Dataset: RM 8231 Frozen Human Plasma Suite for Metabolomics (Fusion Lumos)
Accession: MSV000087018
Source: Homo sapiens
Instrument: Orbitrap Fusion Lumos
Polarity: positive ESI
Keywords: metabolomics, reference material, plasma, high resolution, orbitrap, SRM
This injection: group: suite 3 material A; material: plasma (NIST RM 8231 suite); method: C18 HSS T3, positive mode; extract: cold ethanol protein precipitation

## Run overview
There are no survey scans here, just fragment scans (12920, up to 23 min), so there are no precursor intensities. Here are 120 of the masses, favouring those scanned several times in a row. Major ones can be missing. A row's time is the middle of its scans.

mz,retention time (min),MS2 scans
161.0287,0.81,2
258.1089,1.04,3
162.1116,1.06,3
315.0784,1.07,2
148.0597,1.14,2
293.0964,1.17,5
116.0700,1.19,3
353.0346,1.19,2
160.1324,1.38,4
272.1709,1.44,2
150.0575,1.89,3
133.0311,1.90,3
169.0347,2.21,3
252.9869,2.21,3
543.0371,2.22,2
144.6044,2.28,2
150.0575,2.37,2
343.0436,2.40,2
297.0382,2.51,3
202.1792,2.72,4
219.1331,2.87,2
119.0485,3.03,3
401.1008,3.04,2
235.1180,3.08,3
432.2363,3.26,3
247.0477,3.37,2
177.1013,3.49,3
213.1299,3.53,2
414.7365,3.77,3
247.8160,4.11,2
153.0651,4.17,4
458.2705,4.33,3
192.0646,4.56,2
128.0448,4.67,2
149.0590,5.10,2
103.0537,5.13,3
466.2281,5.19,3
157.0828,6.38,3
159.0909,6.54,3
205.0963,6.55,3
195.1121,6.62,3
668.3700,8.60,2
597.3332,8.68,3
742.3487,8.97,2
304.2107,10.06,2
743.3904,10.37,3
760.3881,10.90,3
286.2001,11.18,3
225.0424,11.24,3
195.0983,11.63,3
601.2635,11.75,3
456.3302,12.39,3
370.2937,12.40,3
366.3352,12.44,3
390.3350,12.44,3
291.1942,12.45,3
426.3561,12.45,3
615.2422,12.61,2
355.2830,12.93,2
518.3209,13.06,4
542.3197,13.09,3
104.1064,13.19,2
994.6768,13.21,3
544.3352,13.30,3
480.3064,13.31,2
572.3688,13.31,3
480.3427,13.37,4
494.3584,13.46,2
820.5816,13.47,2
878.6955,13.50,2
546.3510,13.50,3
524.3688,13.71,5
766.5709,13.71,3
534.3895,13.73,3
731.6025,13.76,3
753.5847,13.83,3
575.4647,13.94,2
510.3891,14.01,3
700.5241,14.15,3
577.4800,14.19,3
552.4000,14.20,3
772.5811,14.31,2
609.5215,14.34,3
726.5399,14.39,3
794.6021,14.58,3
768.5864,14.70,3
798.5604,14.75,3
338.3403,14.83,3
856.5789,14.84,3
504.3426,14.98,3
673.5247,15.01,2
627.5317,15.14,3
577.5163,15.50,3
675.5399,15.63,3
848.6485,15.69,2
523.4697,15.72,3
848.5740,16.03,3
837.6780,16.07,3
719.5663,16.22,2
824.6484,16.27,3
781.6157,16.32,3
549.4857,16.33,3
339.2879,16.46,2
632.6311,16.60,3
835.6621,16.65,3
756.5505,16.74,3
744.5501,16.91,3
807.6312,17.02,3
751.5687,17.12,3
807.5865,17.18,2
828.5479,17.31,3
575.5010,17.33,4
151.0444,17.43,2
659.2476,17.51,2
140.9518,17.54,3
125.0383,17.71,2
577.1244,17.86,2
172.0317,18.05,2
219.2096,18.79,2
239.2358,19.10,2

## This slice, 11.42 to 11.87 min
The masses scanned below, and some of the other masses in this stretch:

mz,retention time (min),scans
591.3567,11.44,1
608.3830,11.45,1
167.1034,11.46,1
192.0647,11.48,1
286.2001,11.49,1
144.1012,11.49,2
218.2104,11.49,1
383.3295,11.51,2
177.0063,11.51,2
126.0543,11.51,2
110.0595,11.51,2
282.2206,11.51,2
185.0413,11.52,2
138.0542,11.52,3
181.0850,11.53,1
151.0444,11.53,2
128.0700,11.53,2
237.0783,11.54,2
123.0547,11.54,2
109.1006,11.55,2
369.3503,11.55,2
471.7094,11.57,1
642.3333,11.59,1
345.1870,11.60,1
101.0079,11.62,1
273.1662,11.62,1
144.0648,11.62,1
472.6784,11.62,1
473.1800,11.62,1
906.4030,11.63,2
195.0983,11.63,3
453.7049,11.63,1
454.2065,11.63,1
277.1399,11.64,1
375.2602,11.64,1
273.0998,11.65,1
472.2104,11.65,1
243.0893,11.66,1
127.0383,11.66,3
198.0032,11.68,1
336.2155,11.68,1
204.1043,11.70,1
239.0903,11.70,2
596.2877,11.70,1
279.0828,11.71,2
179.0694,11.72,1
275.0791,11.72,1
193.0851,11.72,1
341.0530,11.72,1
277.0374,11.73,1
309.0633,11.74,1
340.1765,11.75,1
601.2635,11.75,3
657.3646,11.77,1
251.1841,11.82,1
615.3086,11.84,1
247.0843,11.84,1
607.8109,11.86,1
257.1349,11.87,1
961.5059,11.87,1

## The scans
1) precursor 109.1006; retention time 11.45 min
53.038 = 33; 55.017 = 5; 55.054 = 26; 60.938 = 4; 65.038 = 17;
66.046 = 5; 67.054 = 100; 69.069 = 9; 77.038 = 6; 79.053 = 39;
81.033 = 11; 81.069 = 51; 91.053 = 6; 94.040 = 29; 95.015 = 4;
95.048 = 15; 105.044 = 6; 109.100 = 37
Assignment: The ion is C8H13+. Possibly formed in the source.
Peaks: m/z 53.038 C4H5+ (C4H8 lost); m/z 55.054 C4H7+ (C4H6 lost); m/z 65.038 C5H5+ (C3H8 lost); m/z 67.054 C5H7+ (C3H6 lost); m/z 69.069 C5H9+ (C3H4 lost); m/z 79.053 C6H7+ (C2H6 lost); m/z 81.069 C6H9+ (C2H4 lost); m/z 109.100 C8H13+ (precursor)

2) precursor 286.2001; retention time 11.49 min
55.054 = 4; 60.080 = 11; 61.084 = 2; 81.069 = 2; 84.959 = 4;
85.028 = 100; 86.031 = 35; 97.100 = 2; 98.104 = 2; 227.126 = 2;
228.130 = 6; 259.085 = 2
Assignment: CAR 8:1, C15H27NO4, [M+H]+; acylcarnitine by its class-specific fragments. Double-bond position and branching are not determined.
Peaks: m/z 55.054 C4H7+; m/z 60.080 C3H10N+; m/z 85.028 C4H5O2+

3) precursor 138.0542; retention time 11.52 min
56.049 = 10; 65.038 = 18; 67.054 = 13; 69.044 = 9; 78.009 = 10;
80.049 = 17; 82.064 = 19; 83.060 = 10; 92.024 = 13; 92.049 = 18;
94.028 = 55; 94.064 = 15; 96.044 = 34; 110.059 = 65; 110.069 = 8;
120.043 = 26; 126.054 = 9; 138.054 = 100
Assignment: The ion is C7H8NO2+.
Peaks: m/z 56.049 C3H6N+ (C4H2O2 lost); m/z 65.038 C5H5+ (C2H3NO2 lost); m/z 67.054 C5H7+ (C2HNO2 lost); m/z 80.049 C5H6N+ (C2H2O2 lost); m/z 82.064 C5H8N+ (C2O2 lost); m/z 92.024 C6H4O+•; m/z 92.049 C6H6N+ (CH2O2 lost); m/z 94.028 C5H4NO+ (C2H4O lost); m/z 94.064 C6H8N+ (CO2 lost); m/z 96.044 C5H6NO+ (C2H2O lost); m/z 110.059 C6H8NO+ (CO lost); m/z 120.043 C7H6NO+ (H2O lost); m/z 138.054 C7H8NO2+ (precursor)

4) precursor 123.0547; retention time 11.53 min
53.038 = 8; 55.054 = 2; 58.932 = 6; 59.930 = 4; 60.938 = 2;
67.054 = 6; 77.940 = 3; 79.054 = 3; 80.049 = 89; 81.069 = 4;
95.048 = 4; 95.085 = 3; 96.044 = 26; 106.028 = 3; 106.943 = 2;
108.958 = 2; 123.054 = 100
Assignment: C6H6N2O, [M+H]+: Nicotinamide or an isomer (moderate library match). NC(=O)c1cccnc1 Could also be Isonicotinamide (NC(=O)c1ccncc1). Compound class: Organoheterocyclic compounds / Pyridines and derivatives.
Peaks: m/z 53.038 C4H5+ (C2H2N2O lost); m/z 80.049 C5H6N+ (HNCO lost); m/z 96.044 C5H6NO+ (HCN lost); m/z 106.028 C6H4NO+ (NH3 lost); m/z 123.054 C6H7N2O+ (precursor)

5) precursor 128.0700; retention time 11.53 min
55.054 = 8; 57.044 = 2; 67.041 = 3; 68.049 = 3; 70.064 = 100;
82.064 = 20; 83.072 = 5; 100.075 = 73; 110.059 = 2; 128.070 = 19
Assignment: The ion is C6H10NO2+.
Peaks: m/z 55.054 C4H7+ (C2H3NO2 lost); m/z 70.064 C4H8N+ (C2H2O2 lost); m/z 82.064 C5H8N+ (CH2O2 lost); m/z 100.075 C5H10NO+ (CO lost); m/z 128.070 C6H10NO2+ (precursor)

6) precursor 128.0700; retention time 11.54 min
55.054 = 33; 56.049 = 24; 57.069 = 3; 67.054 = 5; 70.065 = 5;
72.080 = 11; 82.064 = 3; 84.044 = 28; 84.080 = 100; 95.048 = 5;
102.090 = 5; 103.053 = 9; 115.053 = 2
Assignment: The ion is C6H10NO2+.
Peaks: m/z 55.054 C4H7+ (C2H3NO2 lost); m/z 56.049 C3H6N+ (C3H4O2 lost); m/z 67.054 C5H7+ (CH3NO2 lost); m/z 70.065 C4H8N+ (C2H2O2 lost); m/z 72.080 C4H10N+ (C2O2 lost); m/z 84.044 C4H6NO+ (C2H4O lost); m/z 84.080 C5H10N+ (CO2 lost)

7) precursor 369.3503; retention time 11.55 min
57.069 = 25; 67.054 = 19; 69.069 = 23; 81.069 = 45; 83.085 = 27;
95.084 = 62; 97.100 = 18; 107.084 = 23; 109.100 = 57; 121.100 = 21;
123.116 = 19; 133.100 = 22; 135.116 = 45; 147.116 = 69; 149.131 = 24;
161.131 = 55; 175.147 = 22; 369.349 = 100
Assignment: The ion is C27H45+. Likely class: Steroids and steroid derivatives.
Peaks: m/z 57.069 C4H9+; m/z 67.054 C5H7+; m/z 69.069 C5H9+; m/z 81.069 C6H9+; m/z 83.085 C6H11+; m/z 95.084 C7H11+; m/z 97.100 C7H13+; m/z 107.084 C8H11+; m/z 109.100 C8H13+; m/z 121.100 C9H13+; m/z 123.116 C9H15+; m/z 133.100 C10H13+; m/z 135.116 C10H15+; m/z 147.116 C11H15+; m/z 149.131 C11H17+; m/z 161.131 C12H17+; m/z 175.147 C13H19+; m/z 369.349 C27H45+ (precursor)

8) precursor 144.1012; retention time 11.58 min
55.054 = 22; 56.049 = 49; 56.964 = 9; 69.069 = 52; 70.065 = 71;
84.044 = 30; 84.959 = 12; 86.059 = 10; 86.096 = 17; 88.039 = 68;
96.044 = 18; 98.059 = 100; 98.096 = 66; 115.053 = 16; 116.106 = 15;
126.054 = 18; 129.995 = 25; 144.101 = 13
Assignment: The ion is C7H14NO2+.
Peaks: m/z 55.054 C4H7+ (C3H7NO2 lost); m/z 56.049 C3H6N+ (C4H8O2 lost); m/z 69.069 C5H9+ (C2H5NO2 lost); m/z 70.065 C4H8N+ (C3H6O2 lost); m/z 84.044 C4H6NO+ (C3H8O lost); m/z 86.059 C4H8NO+ (C3H6O lost); m/z 86.096 C5H12N+ (C2H2O2 lost); m/z 88.039 C3H6NO2+ (C4H8 lost); m/z 96.044 C5H6NO+; m/z 98.059 C5H8NO+ (C2H6O lost); m/z 98.096 C6H12N+ (CH2O2 lost); m/z 116.106 C6H14NO+ (CO lost); m/z 144.101 C7H14NO2+ (precursor)

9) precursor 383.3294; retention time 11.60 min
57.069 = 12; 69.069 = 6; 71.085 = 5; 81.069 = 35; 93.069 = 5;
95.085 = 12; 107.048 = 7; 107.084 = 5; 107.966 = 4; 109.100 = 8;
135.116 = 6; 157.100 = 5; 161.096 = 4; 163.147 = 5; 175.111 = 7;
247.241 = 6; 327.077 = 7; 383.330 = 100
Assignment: [M+H]+ of C27H42O; a weak lead is 3,5-cholestadien-7-one, CC(C)CCCC(C)C1CCC2C3C(=O)C=C4C=CCCC4(C)C3CCC12C or something close to it. Likely class: Steroids and steroid derivatives.
Peaks: m/z 57.069 C4H9+; m/z 69.069 C5H9+; m/z 71.085 C5H11+; m/z 81.069 C6H9+; m/z 93.069 C7H9+; m/z 95.085 C7H11+; m/z 107.048 C7H7O+; m/z 107.084 C8H11+; m/z 109.100 C8H13+; m/z 135.116 C10H15+; m/z 157.100 C12H13+; m/z 161.096 C11H13O+; m/z 163.147 C12H19+; m/z 175.111 C12H15O+; m/z 247.241 C18H31+; m/z 383.330 C27H43O+ (precursor)
Ranked candidates for C27H42O [M+H]+: 3,5-cholestadien-7-one, CC(C)CCCC(C)C1CCC2C3C(=O)C=C4C=CCCC4(C)C3CCC12C: 41%; CC(C)CCCC(C)C1CCC2C3=CC=C4CC(=O)CCC4(C)C3CCC21C: 20%; CC(C)CCCC(C)C1CCC2C3=CC(=O)C4CC=CCC4(C)C3CCC21C: 6%; none of these: 33%

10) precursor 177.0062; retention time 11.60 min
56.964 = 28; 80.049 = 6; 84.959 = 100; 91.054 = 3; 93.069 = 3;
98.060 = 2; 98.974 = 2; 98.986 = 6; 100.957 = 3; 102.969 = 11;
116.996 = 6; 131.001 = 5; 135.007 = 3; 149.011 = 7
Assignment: Reads as calcium adduct ion (CaC4H9O5+).

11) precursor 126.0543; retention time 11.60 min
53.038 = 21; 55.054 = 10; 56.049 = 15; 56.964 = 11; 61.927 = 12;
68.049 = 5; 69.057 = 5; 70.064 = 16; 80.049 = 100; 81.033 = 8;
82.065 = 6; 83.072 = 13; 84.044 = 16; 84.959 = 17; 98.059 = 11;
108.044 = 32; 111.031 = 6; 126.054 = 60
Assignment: The ion is C6H8NO2+.
Peaks: m/z 53.038 C4H5+ (C2H3NO2 lost); m/z 55.054 C4H7+ (C2HNO2 lost); m/z 56.049 C3H6N+ (C3H2O2 lost); m/z 68.049 C4H6N+ (C2H2O2 lost); m/z 70.064 C4H8N+ (C2O2 lost); m/z 80.049 C5H6N+ (CH2O2 lost); m/z 81.033 C5H5O+ (CH3NO lost); m/z 82.065 C5H8N+ (CO2 lost); m/z 84.044 C4H6NO+ (C2H2O lost); m/z 98.059 C5H8NO+ (CO lost); m/z 108.044 C6H6NO+ (H2O lost); m/z 126.054 C6H8NO2+ (precursor)

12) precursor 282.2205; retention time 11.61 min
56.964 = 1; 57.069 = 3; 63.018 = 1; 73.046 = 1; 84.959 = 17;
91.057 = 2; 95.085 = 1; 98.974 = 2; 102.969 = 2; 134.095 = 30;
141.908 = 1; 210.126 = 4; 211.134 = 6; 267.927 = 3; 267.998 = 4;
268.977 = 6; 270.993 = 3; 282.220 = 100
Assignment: The ion is C20H28N+. Likely class: Benzene and substituted derivatives.
Peaks: m/z 57.069 C4H9+; m/z 95.085 C7H11+; m/z 134.095 C9H12N+; m/z 210.126 C15H16N+ (C5H12 lost); m/z 211.134 C15H17N+•; m/z 282.220 C20H28N+ (precursor)
Ranked candidates for C20H27N [M+H]+: N-phenyl-4-(2,4,4-trimethylpentan-2-yl)aniline, CC(C)(C)CC(C)(C)c1ccc(Nc2ccccc2)cc1: 15%; DBDPA, CC(C)(C)c1ccc(Nc2ccc(C(C)(C)C)cc2)cc1: 4%; none of these: 81%

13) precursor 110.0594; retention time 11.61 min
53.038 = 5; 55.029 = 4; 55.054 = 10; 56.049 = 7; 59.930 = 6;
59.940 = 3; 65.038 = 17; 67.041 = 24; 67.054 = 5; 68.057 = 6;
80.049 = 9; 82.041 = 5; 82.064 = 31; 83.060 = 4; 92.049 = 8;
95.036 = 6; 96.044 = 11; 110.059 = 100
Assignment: C6H8NO+; most likely C6H7NO as [M+H]+. No structure assigned.
Peaks: m/z 53.038 C4H5+ (C2H3NO lost); m/z 55.054 C4H7+ (C2HNO lost); m/z 56.049 C3H6N+ (C3H2O lost); m/z 65.038 C5H5+ (CH3NO lost); m/z 67.054 C5H7+ (HNCO lost); m/z 80.049 C5H6N+ (CH2O lost); m/z 82.064 C5H8N+ (CO lost); m/z 92.049 C6H6N+ (H2O lost); m/z 95.036 C5H5NO+•; m/z 96.044 C5H6NO+ (CH2 lost); m/z 110.059 C6H8NO+ (precursor)

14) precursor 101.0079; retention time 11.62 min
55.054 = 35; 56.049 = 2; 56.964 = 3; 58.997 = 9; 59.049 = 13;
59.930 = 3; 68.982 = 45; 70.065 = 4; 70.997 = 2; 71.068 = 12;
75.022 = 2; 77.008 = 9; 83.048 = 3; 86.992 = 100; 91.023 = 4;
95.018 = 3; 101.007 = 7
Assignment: Reads as magnesium adduct ion (MgC2H5O3+).

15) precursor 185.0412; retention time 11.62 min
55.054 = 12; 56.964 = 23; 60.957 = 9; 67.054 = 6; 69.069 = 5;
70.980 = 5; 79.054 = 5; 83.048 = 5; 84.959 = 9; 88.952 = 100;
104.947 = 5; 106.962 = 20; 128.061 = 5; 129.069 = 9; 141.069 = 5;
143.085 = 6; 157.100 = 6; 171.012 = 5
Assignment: Best ion formula, uncertain: C6H10NaO5+. The call may need more than this one scan. Some main peaks are unassigned, so the spectrum may be mixed.

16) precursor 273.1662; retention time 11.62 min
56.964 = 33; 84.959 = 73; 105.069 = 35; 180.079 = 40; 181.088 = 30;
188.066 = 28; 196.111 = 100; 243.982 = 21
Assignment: The ion is C12H26NaO5+. Another ion of the same compound would help confirm this. Some main peaks are unassigned, so the spectrum may be mixed.

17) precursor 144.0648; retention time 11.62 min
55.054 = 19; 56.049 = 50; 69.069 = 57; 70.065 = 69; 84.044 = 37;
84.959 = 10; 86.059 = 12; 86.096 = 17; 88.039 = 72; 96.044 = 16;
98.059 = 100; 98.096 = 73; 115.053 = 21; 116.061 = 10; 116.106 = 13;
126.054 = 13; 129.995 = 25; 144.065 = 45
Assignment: The ion is C6H10NO3+.
Peaks: m/z 55.054 C4H7+ (C2H3NO3 lost); m/z 56.049 C3H6N+ (C3H4O3 lost); m/z 69.069 C5H9+ (CHNO3 lost); m/z 70.065 C4H8N+ (C2H2O3 lost); m/z 84.044 C4H6NO+ (C2H4O2 lost); m/z 86.059 C4H8NO+ (C2H2O2 lost); m/z 88.039 C3H6NO2+ (C3H4O lost); m/z 96.044 C5H6NO+ (CH4O2 lost); m/z 98.059 C5H8NO+ (CH2O2 lost); m/z 126.054 C6H8NO2+ (H2O lost); m/z 144.065 C6H10NO3+ (precursor)

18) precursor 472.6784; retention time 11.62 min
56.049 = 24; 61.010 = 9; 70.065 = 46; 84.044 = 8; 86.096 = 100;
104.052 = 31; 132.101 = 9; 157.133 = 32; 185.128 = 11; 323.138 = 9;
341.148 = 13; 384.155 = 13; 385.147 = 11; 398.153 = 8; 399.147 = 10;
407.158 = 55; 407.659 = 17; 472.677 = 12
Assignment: Low-mass fragments fit 157.133 C8H17N2O+, 132.101 C6H14NO2+, 86.096 C5H12N+, 84.044 C4H6NO+, 70.065 C4H8N+, 56.049 C3H6N+. Possible markers: 86.096 (leucine or isoleucine immonium), 70.065 (proline immonium). No confident formula. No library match.

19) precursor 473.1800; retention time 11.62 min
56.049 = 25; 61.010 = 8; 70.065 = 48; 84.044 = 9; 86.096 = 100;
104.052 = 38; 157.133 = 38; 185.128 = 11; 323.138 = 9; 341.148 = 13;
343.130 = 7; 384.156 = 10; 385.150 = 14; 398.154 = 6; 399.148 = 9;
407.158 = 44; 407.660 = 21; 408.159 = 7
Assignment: Low-mass fragments fit 157.133 C8H17N2O+, 86.096 C5H12N+, 84.044 C4H6NO+, 70.065 C4H8N+, 56.049 C3H6N+. Possible markers: 86.096 (leucine or isoleucine immonium), 70.065 (proline immonium). No confident formula. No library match.

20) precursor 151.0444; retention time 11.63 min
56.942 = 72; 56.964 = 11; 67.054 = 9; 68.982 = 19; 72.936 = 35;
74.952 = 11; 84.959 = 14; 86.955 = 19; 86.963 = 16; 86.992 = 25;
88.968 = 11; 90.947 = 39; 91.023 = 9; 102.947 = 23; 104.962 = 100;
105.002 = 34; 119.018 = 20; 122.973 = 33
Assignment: Mass differences fit CH4O to 119.018, C2H6O to 105.002. No confident formula. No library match.

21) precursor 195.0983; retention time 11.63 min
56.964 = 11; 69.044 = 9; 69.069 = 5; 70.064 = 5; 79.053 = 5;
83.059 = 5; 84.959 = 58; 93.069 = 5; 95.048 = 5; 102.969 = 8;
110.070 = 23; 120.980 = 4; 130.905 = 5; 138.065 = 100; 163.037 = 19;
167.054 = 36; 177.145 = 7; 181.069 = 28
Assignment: Best ion formula, uncertain: C9H16NaO3+. The call may need more than this one scan.

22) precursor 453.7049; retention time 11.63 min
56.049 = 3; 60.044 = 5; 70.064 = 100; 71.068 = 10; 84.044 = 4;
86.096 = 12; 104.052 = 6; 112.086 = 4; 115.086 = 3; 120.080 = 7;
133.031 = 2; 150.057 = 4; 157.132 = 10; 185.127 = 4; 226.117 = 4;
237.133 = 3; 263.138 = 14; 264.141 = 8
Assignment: Low-mass fragments fit 157.132 C8H17N2O+, 120.080 C8H10N+, 86.096 C5H12N+, 70.064 C4H8N+, 60.044 C2H6NO+. Possible markers: 70.064 (proline immonium). No confident formula. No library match.

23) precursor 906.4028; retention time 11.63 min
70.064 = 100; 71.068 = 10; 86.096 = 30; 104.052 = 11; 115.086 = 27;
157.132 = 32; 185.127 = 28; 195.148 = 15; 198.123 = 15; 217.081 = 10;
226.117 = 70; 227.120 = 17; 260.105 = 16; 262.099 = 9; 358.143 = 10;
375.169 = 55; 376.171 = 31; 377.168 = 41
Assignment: [M+H]+ of C37H63N9O13S2; a weak lead is CSCCC(NC(=O)C(CCC(N)=O)NC(=O)C1CCCN1C(=O)C(CCSC)NC(=O)C(CC(=O)O)NC(=O)C(NC(=O)C(CC(C)C)NC(=O)C(C)N)C(C)O)C(=O)O or something close to it. Likely class: Polypeptides.
Peaks: m/z 70.064 C4H8N+; m/z 86.096 C5H12N+; m/z 104.052 C4H10NS+; m/z 115.086 C5H11N2O+; m/z 157.132 C8H17N2O+; m/z 185.127 C9H17N2O2+; m/z 195.148 C11H19N2O+
Ranked candidates for C37H63N9O13S2 [M+H]+: CSCCC(NC(=O)C(CCC(N)=O)NC(=O)C1CCCN1C(=O)C(CCSC)NC(=O)C(CC(=O)O)NC(=O)C(NC(=O)C(CC(C)C)NC(=O)C(C)N)C(C)O)C(=O)O: 36%; none of these: 64%

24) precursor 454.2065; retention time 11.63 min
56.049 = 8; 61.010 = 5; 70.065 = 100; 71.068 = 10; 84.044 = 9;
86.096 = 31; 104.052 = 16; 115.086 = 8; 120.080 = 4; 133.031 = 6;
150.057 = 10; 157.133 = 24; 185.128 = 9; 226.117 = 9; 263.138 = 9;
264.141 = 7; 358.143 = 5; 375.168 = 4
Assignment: Low-mass fragments fit 157.133 C8H17N2O+, 115.086 C5H11N2O+, 86.096 C5H12N+, 84.044 C4H6NO+, 70.065 C4H8N+, 56.049 C3H6N+. Possible markers: 86.096 (leucine or isoleucine immonium), 70.065 (proline immonium). No confident formula. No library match.

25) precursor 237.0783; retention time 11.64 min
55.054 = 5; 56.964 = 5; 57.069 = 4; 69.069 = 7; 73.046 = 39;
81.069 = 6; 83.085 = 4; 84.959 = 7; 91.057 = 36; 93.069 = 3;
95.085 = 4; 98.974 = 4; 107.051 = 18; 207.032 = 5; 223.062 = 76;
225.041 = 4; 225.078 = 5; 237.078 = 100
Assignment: Reads as siloxane background ion.

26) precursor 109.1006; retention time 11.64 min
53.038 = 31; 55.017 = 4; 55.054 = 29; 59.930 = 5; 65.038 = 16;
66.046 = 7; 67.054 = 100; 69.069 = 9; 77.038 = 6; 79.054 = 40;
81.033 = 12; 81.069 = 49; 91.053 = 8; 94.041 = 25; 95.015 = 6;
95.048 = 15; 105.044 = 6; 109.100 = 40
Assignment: The ion is C8H13+. Possibly formed in the source.
Peaks: m/z 53.038 C4H5+ (C4H8 lost); m/z 55.054 C4H7+ (C4H6 lost); m/z 65.038 C5H5+ (C3H8 lost); m/z 67.054 C5H7+ (C3H6 lost); m/z 69.069 C5H9+ (C3H4 lost); m/z 79.054 C6H7+ (C2H6 lost); m/z 81.069 C6H9+ (C2H4 lost); m/z 109.100 C8H13+ (precursor)

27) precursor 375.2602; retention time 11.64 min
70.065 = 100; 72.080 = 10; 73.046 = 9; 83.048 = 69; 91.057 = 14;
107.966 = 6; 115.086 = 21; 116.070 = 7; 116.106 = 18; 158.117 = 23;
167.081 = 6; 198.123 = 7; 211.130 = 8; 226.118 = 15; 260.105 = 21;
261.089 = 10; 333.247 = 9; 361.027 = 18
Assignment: Low-mass fragments fit 167.081 C8H11N2O2+, 158.117 C8H16NO2+, 116.106 C6H14NO+, 116.070 C5H10NO2+, 115.086 C5H11N2O+, 83.048 C5H7O+, 72.080 C4H10N+, 70.065 C4H8N+. Possible markers: 70.065 (proline immonium). No confident formula. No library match.

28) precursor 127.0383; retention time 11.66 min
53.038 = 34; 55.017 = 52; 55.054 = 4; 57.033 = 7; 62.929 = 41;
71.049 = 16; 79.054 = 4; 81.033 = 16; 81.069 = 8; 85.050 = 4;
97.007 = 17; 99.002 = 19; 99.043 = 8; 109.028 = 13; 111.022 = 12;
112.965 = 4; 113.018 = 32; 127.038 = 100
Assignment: The ion is C6H7O3+.
Peaks: m/z 53.038 C4H5+ (C2H2O3 lost); m/z 55.017 C3H3O+ (C3H4O2 lost); m/z 55.054 C4H7+ (C2O3 lost); m/z 57.033 C3H5O+ (C3H2O2 lost); m/z 71.049 C4H7O+ (C2O2 lost); m/z 81.033 C5H5O+ (CH2O2 lost); m/z 99.043 C5H7O2+ (CO lost); m/z 109.028 C6H5O2+ (H2O lost); m/z 127.038 C6H7O3+ (precursor)

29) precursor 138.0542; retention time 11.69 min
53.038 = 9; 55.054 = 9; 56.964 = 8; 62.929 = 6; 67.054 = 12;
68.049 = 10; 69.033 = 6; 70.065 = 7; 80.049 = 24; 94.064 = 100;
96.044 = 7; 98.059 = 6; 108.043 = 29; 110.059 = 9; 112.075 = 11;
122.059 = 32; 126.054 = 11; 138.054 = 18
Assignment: The ion is C7H8NO2+.
Peaks: m/z 53.038 C4H5+ (C3H3NO2 lost); m/z 55.054 C4H7+ (C3HNO2 lost); m/z 67.054 C5H7+ (C2HNO2 lost); m/z 68.049 C4H6N+ (C3H2O2 lost); m/z 69.033 C4H5O+ (C3H3NO lost); m/z 80.049 C5H6N+ (C2H2O2 lost); m/z 94.064 C6H8N+ (CO2 lost); m/z 96.044 C5H6NO+ (C2H2O lost); m/z 108.043 C6H6NO+ (CH2O lost); m/z 110.059 C6H8NO+ (CO lost); m/z 138.054 C7H8NO2+ (precursor)

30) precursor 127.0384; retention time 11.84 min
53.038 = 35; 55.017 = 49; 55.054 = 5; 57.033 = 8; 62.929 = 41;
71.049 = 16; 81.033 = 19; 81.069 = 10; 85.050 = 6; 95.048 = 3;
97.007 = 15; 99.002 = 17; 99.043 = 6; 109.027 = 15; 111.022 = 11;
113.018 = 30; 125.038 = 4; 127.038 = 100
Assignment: The ion is C6H7O3+.
Peaks: m/z 53.038 C4H5+ (C2H2O3 lost); m/z 55.017 C3H3O+ (C3H4O2 lost); m/z 55.054 C4H7+ (C2O3 lost); m/z 57.033 C3H5O+ (C3H2O2 lost); m/z 71.049 C4H7O+ (C2O2 lost); m/z 81.033 C5H5O+ (CH2O2 lost); m/z 99.043 C5H7O2+ (CO lost); m/z 109.027 C6H5O2+ (H2O lost); m/z 127.038 C6H7O3+ (precursor)

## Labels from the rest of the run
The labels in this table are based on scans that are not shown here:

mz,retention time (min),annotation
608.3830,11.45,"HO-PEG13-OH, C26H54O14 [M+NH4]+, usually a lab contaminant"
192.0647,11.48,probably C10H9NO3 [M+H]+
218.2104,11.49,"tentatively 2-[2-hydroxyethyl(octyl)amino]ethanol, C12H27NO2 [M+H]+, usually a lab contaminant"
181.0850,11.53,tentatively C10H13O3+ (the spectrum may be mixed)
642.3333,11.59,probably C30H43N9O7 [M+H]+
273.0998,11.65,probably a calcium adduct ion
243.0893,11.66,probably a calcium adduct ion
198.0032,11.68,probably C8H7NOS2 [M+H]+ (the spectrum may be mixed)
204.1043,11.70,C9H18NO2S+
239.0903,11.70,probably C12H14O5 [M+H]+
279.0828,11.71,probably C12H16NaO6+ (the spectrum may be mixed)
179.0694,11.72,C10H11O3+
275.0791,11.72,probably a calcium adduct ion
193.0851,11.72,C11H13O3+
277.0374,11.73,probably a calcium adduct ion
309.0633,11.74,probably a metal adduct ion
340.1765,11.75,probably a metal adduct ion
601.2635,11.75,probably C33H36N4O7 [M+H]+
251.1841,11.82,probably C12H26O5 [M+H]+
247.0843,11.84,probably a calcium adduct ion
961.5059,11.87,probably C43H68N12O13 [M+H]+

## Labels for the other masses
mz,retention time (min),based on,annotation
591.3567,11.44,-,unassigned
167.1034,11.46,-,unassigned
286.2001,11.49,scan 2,"CAR 8:1, C15H27NO4 [M+H]+"
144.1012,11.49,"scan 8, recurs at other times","C7H14NO2+ (perhaps background, or a peak's tail)"
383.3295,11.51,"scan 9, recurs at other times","tentatively 3,5-cholestadien-7-one or an isomer, C27H42O [M+H]+ (perhaps background, or a peak's tail)"
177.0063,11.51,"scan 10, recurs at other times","probably a calcium adduct ion (perhaps background, or a peak's tail)"
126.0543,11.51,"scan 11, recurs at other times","C6H8NO2+ (perhaps background, or a peak's tail)"
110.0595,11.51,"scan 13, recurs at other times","probably C6H7NO [M+H]+ (perhaps background, or a peak's tail)"
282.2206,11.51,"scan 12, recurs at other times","C20H28N+ (perhaps background, or a peak's tail)"
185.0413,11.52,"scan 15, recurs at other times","tentatively C6H10NaO5+ (the spectrum may be mixed) (perhaps background, or a peak's tail)"
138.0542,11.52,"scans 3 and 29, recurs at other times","C7H8NO2+ (perhaps background, or a peak's tail)"
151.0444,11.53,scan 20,unassigned
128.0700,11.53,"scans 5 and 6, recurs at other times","C6H10NO2+ (perhaps background, or a peak's tail)"
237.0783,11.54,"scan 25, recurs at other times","probably a siloxane background ion (perhaps background, or a peak's tail)"
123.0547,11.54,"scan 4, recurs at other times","tentatively Nicotinamide or an isomer, C6H6N2O [M+H]+ (perhaps background, or a peak's tail)"
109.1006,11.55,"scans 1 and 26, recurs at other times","C8H13+ (perhaps background, or a peak's tail)"
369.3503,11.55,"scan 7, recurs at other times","C27H45+ (perhaps background, or a peak's tail)"
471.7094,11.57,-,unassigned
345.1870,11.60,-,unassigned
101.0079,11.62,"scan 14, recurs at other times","probably a magnesium adduct ion (perhaps background, or a peak's tail)"
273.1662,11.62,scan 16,probably C12H26NaO5+ (the spectrum may be mixed)
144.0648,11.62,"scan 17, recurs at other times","C6H10NO3+ (perhaps background, or a peak's tail)"
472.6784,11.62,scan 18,unassigned
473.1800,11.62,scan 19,unassigned
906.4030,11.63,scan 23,"tentatively CSCCC(NC(=O)C(CCC(N)=O)NC(=O)C1CCCN1C(=O)C(CCSC)NC(=O)C(CC(=O)O)NC(=O)C(NC(=O)C(CC(C)C)NC(=O)C(C)N)C(C)O)C(=O)O or an isomer, C37H63N9O13S2 [M+H]+"
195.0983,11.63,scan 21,tentatively C9H16NaO3+
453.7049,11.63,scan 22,unassigned
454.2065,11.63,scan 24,unassigned
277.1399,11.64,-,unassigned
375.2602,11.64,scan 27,unassigned
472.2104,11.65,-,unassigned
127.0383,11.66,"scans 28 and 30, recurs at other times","C6H7O3+ (perhaps background, or a peak's tail)"
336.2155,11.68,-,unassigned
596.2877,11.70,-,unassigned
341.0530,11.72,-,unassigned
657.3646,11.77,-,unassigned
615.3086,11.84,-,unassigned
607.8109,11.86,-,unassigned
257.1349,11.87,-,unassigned